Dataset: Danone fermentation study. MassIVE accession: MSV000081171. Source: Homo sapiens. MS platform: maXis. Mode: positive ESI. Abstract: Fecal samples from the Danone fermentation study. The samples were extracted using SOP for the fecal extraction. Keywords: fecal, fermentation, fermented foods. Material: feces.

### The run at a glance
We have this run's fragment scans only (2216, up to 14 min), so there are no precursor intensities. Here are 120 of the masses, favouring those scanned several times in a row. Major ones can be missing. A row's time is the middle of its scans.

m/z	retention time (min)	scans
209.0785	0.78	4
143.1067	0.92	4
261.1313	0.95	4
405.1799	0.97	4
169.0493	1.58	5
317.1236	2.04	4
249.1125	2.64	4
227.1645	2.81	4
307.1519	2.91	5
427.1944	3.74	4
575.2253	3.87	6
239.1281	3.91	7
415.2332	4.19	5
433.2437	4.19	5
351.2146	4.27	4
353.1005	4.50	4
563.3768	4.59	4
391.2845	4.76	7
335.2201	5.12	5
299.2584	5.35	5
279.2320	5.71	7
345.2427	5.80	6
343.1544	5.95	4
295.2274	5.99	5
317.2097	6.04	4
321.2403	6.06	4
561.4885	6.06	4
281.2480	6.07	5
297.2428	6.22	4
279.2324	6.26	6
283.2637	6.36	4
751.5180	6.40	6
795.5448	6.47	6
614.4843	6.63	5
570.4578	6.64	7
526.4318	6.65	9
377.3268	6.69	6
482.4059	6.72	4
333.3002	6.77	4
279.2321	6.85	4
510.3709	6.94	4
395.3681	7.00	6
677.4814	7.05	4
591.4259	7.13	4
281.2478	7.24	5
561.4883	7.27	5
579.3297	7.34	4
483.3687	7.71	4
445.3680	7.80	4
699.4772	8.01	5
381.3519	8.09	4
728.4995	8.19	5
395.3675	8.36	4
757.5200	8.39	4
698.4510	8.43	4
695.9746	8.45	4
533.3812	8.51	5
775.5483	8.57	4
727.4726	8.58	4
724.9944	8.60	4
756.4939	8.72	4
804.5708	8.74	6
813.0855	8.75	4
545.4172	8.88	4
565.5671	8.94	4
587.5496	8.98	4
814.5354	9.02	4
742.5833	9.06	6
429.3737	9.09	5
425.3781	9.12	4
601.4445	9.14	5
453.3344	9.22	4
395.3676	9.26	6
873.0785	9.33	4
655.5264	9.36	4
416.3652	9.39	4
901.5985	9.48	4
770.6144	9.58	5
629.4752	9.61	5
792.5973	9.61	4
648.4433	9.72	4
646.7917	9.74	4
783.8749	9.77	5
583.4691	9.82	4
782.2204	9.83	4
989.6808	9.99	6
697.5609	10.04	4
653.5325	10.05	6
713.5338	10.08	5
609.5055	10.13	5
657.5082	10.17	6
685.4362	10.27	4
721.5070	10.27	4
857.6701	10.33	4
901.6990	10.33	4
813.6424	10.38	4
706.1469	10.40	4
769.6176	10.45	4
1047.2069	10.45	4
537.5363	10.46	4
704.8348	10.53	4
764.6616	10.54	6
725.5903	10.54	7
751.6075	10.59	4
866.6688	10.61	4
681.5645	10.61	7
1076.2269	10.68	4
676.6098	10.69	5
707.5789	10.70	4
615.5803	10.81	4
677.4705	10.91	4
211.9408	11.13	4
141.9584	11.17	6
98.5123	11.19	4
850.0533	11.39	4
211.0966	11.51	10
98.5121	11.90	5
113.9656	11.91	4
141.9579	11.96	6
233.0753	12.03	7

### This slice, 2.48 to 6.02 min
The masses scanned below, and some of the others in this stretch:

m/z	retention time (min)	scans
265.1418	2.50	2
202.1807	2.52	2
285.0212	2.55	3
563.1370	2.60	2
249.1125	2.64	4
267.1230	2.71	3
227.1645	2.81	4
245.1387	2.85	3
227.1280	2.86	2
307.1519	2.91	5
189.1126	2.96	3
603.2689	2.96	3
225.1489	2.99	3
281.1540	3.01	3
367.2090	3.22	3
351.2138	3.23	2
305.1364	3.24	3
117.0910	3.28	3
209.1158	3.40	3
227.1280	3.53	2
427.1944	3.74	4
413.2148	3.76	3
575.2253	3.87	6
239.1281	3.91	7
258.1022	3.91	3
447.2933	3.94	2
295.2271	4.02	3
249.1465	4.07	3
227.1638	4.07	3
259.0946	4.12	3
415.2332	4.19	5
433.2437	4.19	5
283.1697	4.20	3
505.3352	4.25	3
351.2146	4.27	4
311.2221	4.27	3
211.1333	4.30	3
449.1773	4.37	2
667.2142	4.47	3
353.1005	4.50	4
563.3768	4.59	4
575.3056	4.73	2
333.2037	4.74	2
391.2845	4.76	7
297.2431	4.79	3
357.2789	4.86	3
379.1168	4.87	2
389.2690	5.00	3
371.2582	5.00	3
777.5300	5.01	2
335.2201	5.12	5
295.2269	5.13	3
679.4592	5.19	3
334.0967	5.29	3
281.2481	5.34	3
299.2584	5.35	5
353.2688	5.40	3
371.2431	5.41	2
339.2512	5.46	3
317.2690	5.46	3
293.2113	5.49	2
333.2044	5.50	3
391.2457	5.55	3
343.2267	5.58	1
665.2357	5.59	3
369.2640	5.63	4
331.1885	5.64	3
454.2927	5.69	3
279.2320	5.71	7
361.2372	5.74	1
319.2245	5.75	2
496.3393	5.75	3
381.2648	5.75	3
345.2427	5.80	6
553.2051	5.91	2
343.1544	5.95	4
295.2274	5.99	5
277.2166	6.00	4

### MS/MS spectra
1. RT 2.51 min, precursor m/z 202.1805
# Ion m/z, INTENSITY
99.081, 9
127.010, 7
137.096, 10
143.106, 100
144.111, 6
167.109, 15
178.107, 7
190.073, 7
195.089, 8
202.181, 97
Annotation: Ion formula C11H24NO2+; adduct and structure open.
Annotated peaks:
202.181 = C11H24NO2+ precursor
143.106 = C8H15O2+ loss of C3H9N
99.081 = C6H11O+ loss of C5H13NO

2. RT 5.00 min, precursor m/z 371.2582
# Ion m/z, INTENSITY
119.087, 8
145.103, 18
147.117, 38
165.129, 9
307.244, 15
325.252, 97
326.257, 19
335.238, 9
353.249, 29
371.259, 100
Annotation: Ion formula C24H35O3+; adduct and structure open. Class: Steroids and steroid derivatives.
Annotated peaks:
371.259 = C24H35O3+ precursor
353.249 = C24H33O2+ loss of H2O
335.238 = C24H31O+ loss of 2 H2O
325.252 = C23H33O+ loss of CH2O2
307.244 = C23H31+ loss of CH2O2 + H2O
147.117 = C11H15+
119.087 = C9H11+

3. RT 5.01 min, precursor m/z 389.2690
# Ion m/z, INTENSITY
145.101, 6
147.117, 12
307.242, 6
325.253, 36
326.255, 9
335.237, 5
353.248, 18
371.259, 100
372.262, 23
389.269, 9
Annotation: Ion formula C24H37O4+; adduct and structure open. Class: Steroids and steroid derivatives.
Annotated peaks:
389.269 = C24H37O4+ precursor
371.259 = C24H35O3+ loss of H2O
353.248 = C24H33O2+ loss of 2 H2O
335.237 = C24H31O+ loss of 3 H2O
325.253 = C23H33O+ loss of CH2O2 + H2O
307.242 = C23H31+
147.117 = C11H15+
145.101 = C11H13+

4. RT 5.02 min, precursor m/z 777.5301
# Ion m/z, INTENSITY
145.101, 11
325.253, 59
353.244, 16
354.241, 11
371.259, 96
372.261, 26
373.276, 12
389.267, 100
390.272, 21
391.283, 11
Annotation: Ion formula C48H73O8+; adduct and structure open. Class: Steroids and steroid derivatives.
Annotated peaks:
391.283 = C24H39O4+
389.267 = C24H37O4+
373.276 = C24H37O3+
371.259 = C24H35O3+
354.241 = C20H34O5+•
325.253 = C23H33O+
145.101 = C11H13+

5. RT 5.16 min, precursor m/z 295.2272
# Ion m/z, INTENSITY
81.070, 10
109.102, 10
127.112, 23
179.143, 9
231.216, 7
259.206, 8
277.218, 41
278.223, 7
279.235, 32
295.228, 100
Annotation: Ion formula C18H31O3+; adduct and structure open.
Annotated peaks:
295.228 = C18H31O3+ precursor
277.218 = C18H29O2+ loss of H2O
259.206 = C18H27O+ loss of 2 H2O
179.143 = C12H19O+ loss of C6H12O2
127.112 = C8H15O+ loss of C10H16O2
109.102 = C8H13+ loss of C10H18O3
81.070 = C6H9+

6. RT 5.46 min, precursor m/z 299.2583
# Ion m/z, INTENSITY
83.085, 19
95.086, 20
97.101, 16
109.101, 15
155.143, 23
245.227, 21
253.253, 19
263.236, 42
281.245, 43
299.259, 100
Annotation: Ion formula C18H35O3+; adduct and structure open.
Annotated peaks:
299.259 = C18H35O3+ precursor
263.236 = C18H31O+ loss of 2 H2O
253.253 = C17H33O+ loss of CH2O2
245.227 = C18H29+ loss of 3 H2O
155.143 = C10H19O+ loss of C8H16O2
109.101 = C8H13+ loss of C10H22O3
97.101 = C7H13+
95.086 = C7H11+
83.085 = C6H11+
Ranked candidates for C18H34O3 [M+H]+:
9-Oxooctadecanoic acid, CCCCCCCCCC(=O)CCCCCCCC(=O)O, p=6%
FA 18:1+1O, CCCCCCCCC1OC1CCCCCCCC(=O)O, p=4%
10-Oxooctadecanoic acid, CCCCCCCCC(=O)CCCCCCCCC(=O)O, p=3%
not listed, p=87%

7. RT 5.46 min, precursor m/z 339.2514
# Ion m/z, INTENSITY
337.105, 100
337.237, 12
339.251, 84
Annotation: Tentative composition C18H36NaO4+.

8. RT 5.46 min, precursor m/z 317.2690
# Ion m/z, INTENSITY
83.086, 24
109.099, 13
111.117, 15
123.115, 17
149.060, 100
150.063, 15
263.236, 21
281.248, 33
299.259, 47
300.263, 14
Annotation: Ion formula C18H37O4+; adduct and structure open. Another ion of the same compound would help confirm this.

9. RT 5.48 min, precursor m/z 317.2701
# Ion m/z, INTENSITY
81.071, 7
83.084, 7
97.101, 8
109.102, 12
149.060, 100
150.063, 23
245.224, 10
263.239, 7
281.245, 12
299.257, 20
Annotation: C18H37O4+; most likely C18H36O4 as [M+H]+. No structure assigned.

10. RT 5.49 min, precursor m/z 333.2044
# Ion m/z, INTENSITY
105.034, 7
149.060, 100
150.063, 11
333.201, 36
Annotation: C20H29O4+; most likely C20H28O4 as [M+H]+. No structure assigned. A better scan would help confirm this.
Annotated peaks:
149.060 = C9H9O2+ loss of C11H20O2
105.034 = C7H5O+

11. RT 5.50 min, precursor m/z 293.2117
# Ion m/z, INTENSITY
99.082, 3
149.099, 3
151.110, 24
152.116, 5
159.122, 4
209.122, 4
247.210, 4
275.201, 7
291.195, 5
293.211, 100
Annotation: Tentative composition C18H29O3+.

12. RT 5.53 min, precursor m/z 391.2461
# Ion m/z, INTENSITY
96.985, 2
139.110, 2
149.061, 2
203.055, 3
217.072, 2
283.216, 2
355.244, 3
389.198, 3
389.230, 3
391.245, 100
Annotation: Tentative composition C21H36NaO5+. A better scan would help confirm this.

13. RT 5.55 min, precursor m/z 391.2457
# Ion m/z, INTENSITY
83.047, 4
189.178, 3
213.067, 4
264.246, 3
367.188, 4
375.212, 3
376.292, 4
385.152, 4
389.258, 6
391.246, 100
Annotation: Tentative composition C21H36NaO5+. A better scan would help confirm this.

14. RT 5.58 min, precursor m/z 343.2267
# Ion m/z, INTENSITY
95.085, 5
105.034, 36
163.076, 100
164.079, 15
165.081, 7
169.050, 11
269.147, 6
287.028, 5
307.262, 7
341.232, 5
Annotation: Ion formula C22H31O3+; adduct and structure open.
Annotated peaks:
163.076 = C10H11O2+ loss of C12H20O
105.034 = C7H5O+
Ranked candidates for C22H30O3 [M+H]+:
siccanin, Cc1cc(O)c2c(c1)OC1(C)CCC3C(C)(C)CCCC34COC2C14, p=25%
not listed, p=75%

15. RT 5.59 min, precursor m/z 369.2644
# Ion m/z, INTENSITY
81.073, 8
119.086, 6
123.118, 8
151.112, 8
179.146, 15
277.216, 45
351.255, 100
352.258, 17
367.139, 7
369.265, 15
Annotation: Tentative composition C21H37O5+.
Annotated peaks:
369.265 = C21H37O5+ precursor
351.255 = C21H35O4+ loss of H2O
277.216 = C18H29O2+ loss of C3H8O3
151.112 = C10H15O+
119.086 = C9H11+

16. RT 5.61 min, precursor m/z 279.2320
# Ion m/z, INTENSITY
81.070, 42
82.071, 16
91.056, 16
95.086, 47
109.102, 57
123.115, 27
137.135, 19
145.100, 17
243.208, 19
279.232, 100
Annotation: Ion formula C18H31O2+; adduct and structure open.

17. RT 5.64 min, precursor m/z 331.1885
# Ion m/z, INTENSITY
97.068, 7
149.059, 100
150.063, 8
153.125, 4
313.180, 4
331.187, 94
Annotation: Tentative composition C18H28NaO4+.
Annotated peaks:
331.187 = C18H28NaO4+ precursor
153.125 = C8H18NaO+ loss of C10H10O3
149.059 = C9H9O2+ loss of C9H19NaO2

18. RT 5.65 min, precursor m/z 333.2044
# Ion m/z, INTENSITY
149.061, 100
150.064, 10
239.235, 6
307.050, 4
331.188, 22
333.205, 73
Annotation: Tentative composition C20H29O4+. A better scan would help confirm this.
Annotated peaks:
333.205 = C20H29O4+ precursor
149.061 = C9H9O2+ loss of C11H20O2

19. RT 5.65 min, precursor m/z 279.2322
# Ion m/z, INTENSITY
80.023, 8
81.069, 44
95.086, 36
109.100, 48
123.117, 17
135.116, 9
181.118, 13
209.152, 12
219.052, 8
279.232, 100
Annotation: Ion formula C18H31O2+; adduct and structure open.
Annotated peaks:
279.232 = C18H31O2+ precursor
135.116 = C10H15+ loss of C8H16O2
123.117 = C9H15+ loss of C9H16O2
109.100 = C8H13+ loss of C10H18O2
95.086 = C7H11+ loss of C11H20O2
81.069 = C6H9+ loss of C12H22O2

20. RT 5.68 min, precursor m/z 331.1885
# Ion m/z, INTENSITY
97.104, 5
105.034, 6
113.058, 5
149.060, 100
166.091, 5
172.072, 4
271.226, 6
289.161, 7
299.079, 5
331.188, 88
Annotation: Tentative composition C18H28NaO4+.
Annotated peaks:
331.188 = C18H28NaO4+ precursor
149.060 = C9H9O2+ loss of C9H19NaO2
113.058 = C4H10NaO2+
105.034 = C7H5O+

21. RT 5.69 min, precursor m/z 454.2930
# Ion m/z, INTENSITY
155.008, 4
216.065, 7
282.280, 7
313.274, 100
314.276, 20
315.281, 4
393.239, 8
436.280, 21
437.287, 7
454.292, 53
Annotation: Lipid: LPE 16:0 (C21H44NO7P, [M+H]+).
Annotated peaks:
454.292 = C21H45NO7P+ precursor
393.239 = C19H38O6P+ loss of C2H7NO
313.274 = C19H37O3+ loss of C2H8NO4P
282.280 = C18H36NO+ loss of C3H9O6P

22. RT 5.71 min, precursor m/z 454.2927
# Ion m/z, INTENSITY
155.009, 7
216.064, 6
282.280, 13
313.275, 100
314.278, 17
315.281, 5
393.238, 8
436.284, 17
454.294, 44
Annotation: Fragments are those of a lysophosphatidylethanolamine. Mass fits LPE 16:0, C21H44NO7P, as [M+H]+.
Annotated peaks:
454.294 = C21H45NO7P+ precursor
436.284 = C21H43NO6P+ loss of H2O
313.275 = C19H37O3+ loss of C2H8NO4P
282.280 = C18H36NO+ loss of C3H9O6P
216.064 = C5H15NO6P+

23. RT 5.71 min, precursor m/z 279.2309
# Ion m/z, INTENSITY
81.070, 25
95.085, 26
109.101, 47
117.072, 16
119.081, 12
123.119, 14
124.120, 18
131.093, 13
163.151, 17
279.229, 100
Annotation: Tentative formulas, best first: C18H31O2+ 0.19. Fragments with one fitting formula: 109.101 C8H13+, 95.085 C7H11+, 81.070 C6H9+.

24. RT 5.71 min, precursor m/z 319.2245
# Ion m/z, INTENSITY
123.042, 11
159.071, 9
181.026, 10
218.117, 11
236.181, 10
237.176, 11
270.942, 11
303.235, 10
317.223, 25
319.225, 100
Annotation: Tentative composition C18H32NaO3+. A better scan would help confirm this.

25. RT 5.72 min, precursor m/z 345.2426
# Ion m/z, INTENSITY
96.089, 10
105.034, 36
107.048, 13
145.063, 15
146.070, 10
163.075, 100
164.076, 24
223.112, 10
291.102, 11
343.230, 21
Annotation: Ion formula C22H33O3+; adduct and structure open.
Annotated peaks:
163.075 = C10H11O2+ loss of C12H22O
105.034 = C7H5O+

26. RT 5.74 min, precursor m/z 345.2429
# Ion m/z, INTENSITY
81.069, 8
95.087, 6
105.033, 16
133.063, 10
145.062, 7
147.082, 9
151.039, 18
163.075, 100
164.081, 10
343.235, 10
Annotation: C22H33O3+; most likely C22H32O3 as [M+H]+. No structure assigned.
Annotated peaks:
163.075 = C10H11O2+ loss of C12H22O
151.039 = C8H7O3+ loss of C14H26
105.033 = C7H5O+
95.087 = C7H11+
Ranked candidates for C22H32O3 [M+H]+:
CCCC1CC2C3CCc4cc(O)c(OC)cc4C3CCC2(C)C1O, p=10%
CC(O)CCC1(O)CCC2C3CCc4cc(O)ccc4C3CCC21C, p=5%
anacardic acid diene, CCCC=CCC=CCCCCCCCc1cccc(O)c1C(=O)O, p=3%
not listed, p=82%

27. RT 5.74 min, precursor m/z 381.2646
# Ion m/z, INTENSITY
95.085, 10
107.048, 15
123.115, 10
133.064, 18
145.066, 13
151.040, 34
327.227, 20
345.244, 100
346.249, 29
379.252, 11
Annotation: C22H37O5+; most likely C22H36O5 as [M+H]+. No structure assigned.

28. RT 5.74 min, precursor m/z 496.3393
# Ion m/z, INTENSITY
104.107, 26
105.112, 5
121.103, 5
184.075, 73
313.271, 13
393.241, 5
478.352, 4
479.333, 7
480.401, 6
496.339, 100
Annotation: Fragments are those of a lysophosphatidylcholine. Mass fits LPC 16:0, C24H50NO7P, as [M+H]+. Branching and the place of the chain on the backbone are not determined.
Annotated peaks:
496.339 = C24H51NO7P+ precursor
393.241 = C19H38O6P+ loss of C5H13NO
104.107 = C5H14NO+

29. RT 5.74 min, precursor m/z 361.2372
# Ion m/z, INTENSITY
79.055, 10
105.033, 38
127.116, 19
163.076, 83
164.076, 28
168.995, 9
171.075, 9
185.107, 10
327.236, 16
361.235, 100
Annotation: Ion formula C22H33O4+; adduct and structure open.
Annotated peaks:
361.235 = C22H33O4+ precursor
163.076 = C10H11O2+ loss of C12H22O2
105.033 = C7H5O+
79.055 = C6H7+

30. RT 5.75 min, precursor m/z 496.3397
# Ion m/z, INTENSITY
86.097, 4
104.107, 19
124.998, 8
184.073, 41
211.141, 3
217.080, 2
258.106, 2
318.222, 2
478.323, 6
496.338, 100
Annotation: Fragments are those of a lysophosphatidylcholine. Mass fits LPC 16:0, C24H50NO7P, as [M+H]+. The spectrum gives chain length, not branching or attachment site.
Annotated peaks:
496.338 = C24H51NO7P+ precursor
184.073 = C5H15NO4P+
104.107 = C5H14NO+
86.097 = C5H12N+

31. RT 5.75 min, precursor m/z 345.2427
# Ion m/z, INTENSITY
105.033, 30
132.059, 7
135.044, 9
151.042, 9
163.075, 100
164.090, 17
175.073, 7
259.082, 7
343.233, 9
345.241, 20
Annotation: Comes out with scan 27, and the two masses fit one molecule, C22H36O5, as [M+H]+ there and [M+H-2H2O]+ here. The ion is then C22H33O3+.
Annotated peaks:
345.241 = C22H33O3+ precursor
163.075 = C10H11O2+ loss of C12H22O
135.044 = C8H7O2+
105.033 = C7H5O+

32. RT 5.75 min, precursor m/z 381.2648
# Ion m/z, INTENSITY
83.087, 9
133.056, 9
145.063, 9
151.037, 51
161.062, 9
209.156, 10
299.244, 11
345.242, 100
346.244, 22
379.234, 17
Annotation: Tentative composition C22H37O5+. Some main peaks are unassigned, so the spectrum may be mixed.

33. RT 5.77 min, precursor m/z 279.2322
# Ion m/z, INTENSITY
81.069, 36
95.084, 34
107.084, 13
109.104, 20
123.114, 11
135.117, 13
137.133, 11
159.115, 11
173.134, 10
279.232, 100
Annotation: Ion formula C18H31O2+; adduct and structure open. A better scan would help confirm this.

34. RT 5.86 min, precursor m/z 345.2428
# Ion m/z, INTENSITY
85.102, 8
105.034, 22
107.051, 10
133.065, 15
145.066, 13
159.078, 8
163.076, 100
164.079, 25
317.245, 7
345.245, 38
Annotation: Elutes with scan 27, and together they fit one molecule, C22H36O5, as [M+H]+ there and [M+H-2H2O]+ here. That would make the ion C22H33O3+.
Annotated peaks:
345.245 = C22H33O3+ precursor
163.076 = C10H11O2+ loss of C12H22O
133.065 = C9H9O+
105.034 = C7H5O+
85.102 = C6H13+

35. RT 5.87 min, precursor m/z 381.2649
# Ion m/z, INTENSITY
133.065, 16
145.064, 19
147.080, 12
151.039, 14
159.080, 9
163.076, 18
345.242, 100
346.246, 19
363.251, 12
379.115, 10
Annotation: C22H37O5+; most likely C22H36O5 as [M+H]+. No structure assigned. Class: Fatty Acyls.
Annotated peaks:
345.242 = C22H33O3+ loss of 2 H2O
163.076 = C10H11O2+
159.080 = C11H11O+
151.039 = C8H7O3+
147.080 = C10H11O+
145.064 = C10H9O+
133.065 = C9H9O+
Ranked candidates for C22H36O5 [M+H]+:
2-(8,9-dihydroxypentadecyl)-6-hydroxybenzoic acid, CCCCCCC(O)C(O)CCCCCCCc1cccc(O)c1C(=O)O (in silico), p=7%
Phanerosporic acid, CC(O)CCCCCCCCCCCCCc1cc(O)cc(O)c1C(=O)O, p=4%
not listed, p=89%

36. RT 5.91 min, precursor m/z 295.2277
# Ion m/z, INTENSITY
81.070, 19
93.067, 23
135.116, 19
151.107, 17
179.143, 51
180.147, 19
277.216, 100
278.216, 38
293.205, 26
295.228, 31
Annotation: Ion formula C18H31O3+; adduct and structure open.
Annotated peaks:
295.228 = C18H31O3+ precursor
277.216 = C18H29O2+ loss of H2O
179.143 = C12H19O+ loss of C6H12O2
135.116 = C10H15+ loss of C8H16O3
81.070 = C6H9+

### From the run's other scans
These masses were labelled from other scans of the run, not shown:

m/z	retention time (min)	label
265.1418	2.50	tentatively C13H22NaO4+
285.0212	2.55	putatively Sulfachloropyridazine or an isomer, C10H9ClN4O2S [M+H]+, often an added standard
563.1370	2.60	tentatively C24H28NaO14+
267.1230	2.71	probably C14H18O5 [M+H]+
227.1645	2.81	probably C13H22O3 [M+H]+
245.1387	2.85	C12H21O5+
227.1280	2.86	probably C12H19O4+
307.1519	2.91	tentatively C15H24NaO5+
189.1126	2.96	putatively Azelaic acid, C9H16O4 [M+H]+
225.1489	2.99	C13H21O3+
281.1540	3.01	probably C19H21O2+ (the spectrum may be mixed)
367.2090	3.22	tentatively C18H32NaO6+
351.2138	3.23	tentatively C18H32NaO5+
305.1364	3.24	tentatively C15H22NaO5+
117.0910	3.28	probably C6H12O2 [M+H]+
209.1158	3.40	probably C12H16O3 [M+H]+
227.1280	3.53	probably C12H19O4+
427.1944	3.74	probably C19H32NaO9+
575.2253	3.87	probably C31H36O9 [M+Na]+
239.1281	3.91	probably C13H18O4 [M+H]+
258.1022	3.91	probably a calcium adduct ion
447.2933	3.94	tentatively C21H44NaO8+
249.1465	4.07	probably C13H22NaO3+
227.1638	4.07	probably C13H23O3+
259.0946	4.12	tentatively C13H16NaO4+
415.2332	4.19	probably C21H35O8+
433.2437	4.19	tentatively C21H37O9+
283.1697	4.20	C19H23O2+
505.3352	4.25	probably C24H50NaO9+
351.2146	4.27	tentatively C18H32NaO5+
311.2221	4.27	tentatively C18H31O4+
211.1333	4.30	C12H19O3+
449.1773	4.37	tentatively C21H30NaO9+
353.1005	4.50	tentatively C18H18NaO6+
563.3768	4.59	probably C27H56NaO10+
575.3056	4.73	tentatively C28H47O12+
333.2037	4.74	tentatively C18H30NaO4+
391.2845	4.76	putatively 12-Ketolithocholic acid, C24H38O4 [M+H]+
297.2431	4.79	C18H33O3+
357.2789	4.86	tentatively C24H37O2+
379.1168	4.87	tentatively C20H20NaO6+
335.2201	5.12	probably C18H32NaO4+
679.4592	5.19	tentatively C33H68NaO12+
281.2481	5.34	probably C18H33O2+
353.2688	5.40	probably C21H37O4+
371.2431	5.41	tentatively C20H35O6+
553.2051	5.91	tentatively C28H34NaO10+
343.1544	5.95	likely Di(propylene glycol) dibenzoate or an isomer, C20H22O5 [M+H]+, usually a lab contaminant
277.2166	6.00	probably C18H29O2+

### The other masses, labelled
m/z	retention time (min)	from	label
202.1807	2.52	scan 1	C11H24NO2+
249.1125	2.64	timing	probably [M+H-H2O]+ of the molecule that gives 267.1230 (C14H18O5)
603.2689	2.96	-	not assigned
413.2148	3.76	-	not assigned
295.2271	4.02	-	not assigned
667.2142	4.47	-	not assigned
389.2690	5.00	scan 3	C24H37O4+
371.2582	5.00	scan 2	C24H35O3+
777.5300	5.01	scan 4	C48H73O8+
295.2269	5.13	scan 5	C18H31O3+
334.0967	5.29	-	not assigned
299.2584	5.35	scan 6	C18H35O3+
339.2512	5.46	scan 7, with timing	probably [M+Na]+ of the molecule that gives 317.2690 (C18H36O4)
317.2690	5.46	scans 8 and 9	probably C18H36O4 [M+H]+
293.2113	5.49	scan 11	tentatively C18H29O3+
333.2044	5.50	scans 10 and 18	probably C20H28O4 [M+H]+
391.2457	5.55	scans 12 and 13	tentatively C21H36NaO5+
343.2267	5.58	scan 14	C22H31O3+
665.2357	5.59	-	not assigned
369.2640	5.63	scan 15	tentatively C21H37O5+
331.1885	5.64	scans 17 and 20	tentatively C18H28NaO4+
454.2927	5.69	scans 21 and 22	LPE 16:0, C21H44NO7P [M+H]+
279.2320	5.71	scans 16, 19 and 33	probably C18H31O2+
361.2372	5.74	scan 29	C22H33O4+
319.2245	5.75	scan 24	tentatively C18H32NaO3+
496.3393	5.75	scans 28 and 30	LPC 16:0, C24H50NO7P [M+H]+
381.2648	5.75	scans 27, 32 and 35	probably C22H36O5 [M+H]+
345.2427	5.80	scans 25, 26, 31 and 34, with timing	probably [M+H-2H2O]+ of the molecule that gives 381.2648 (C22H36O5)
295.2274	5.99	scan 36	C18H31O3+

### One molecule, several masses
- At 2.71 min, 2 masses probably come from one molecule, C14H18O5: 267.1230 [M+H]+ and 249.1125 [M+H-H2O]+.
- At 5.46 min, 2 masses probably come from one molecule, C18H36O4: 317.2690 [M+H]+ and 339.2512 [M+Na]+.
- At 5.75 min, 2 masses probably come from one molecule, C22H36O5: 381.2648 [M+H]+ and 345.2427 [M+H-2H2O]+.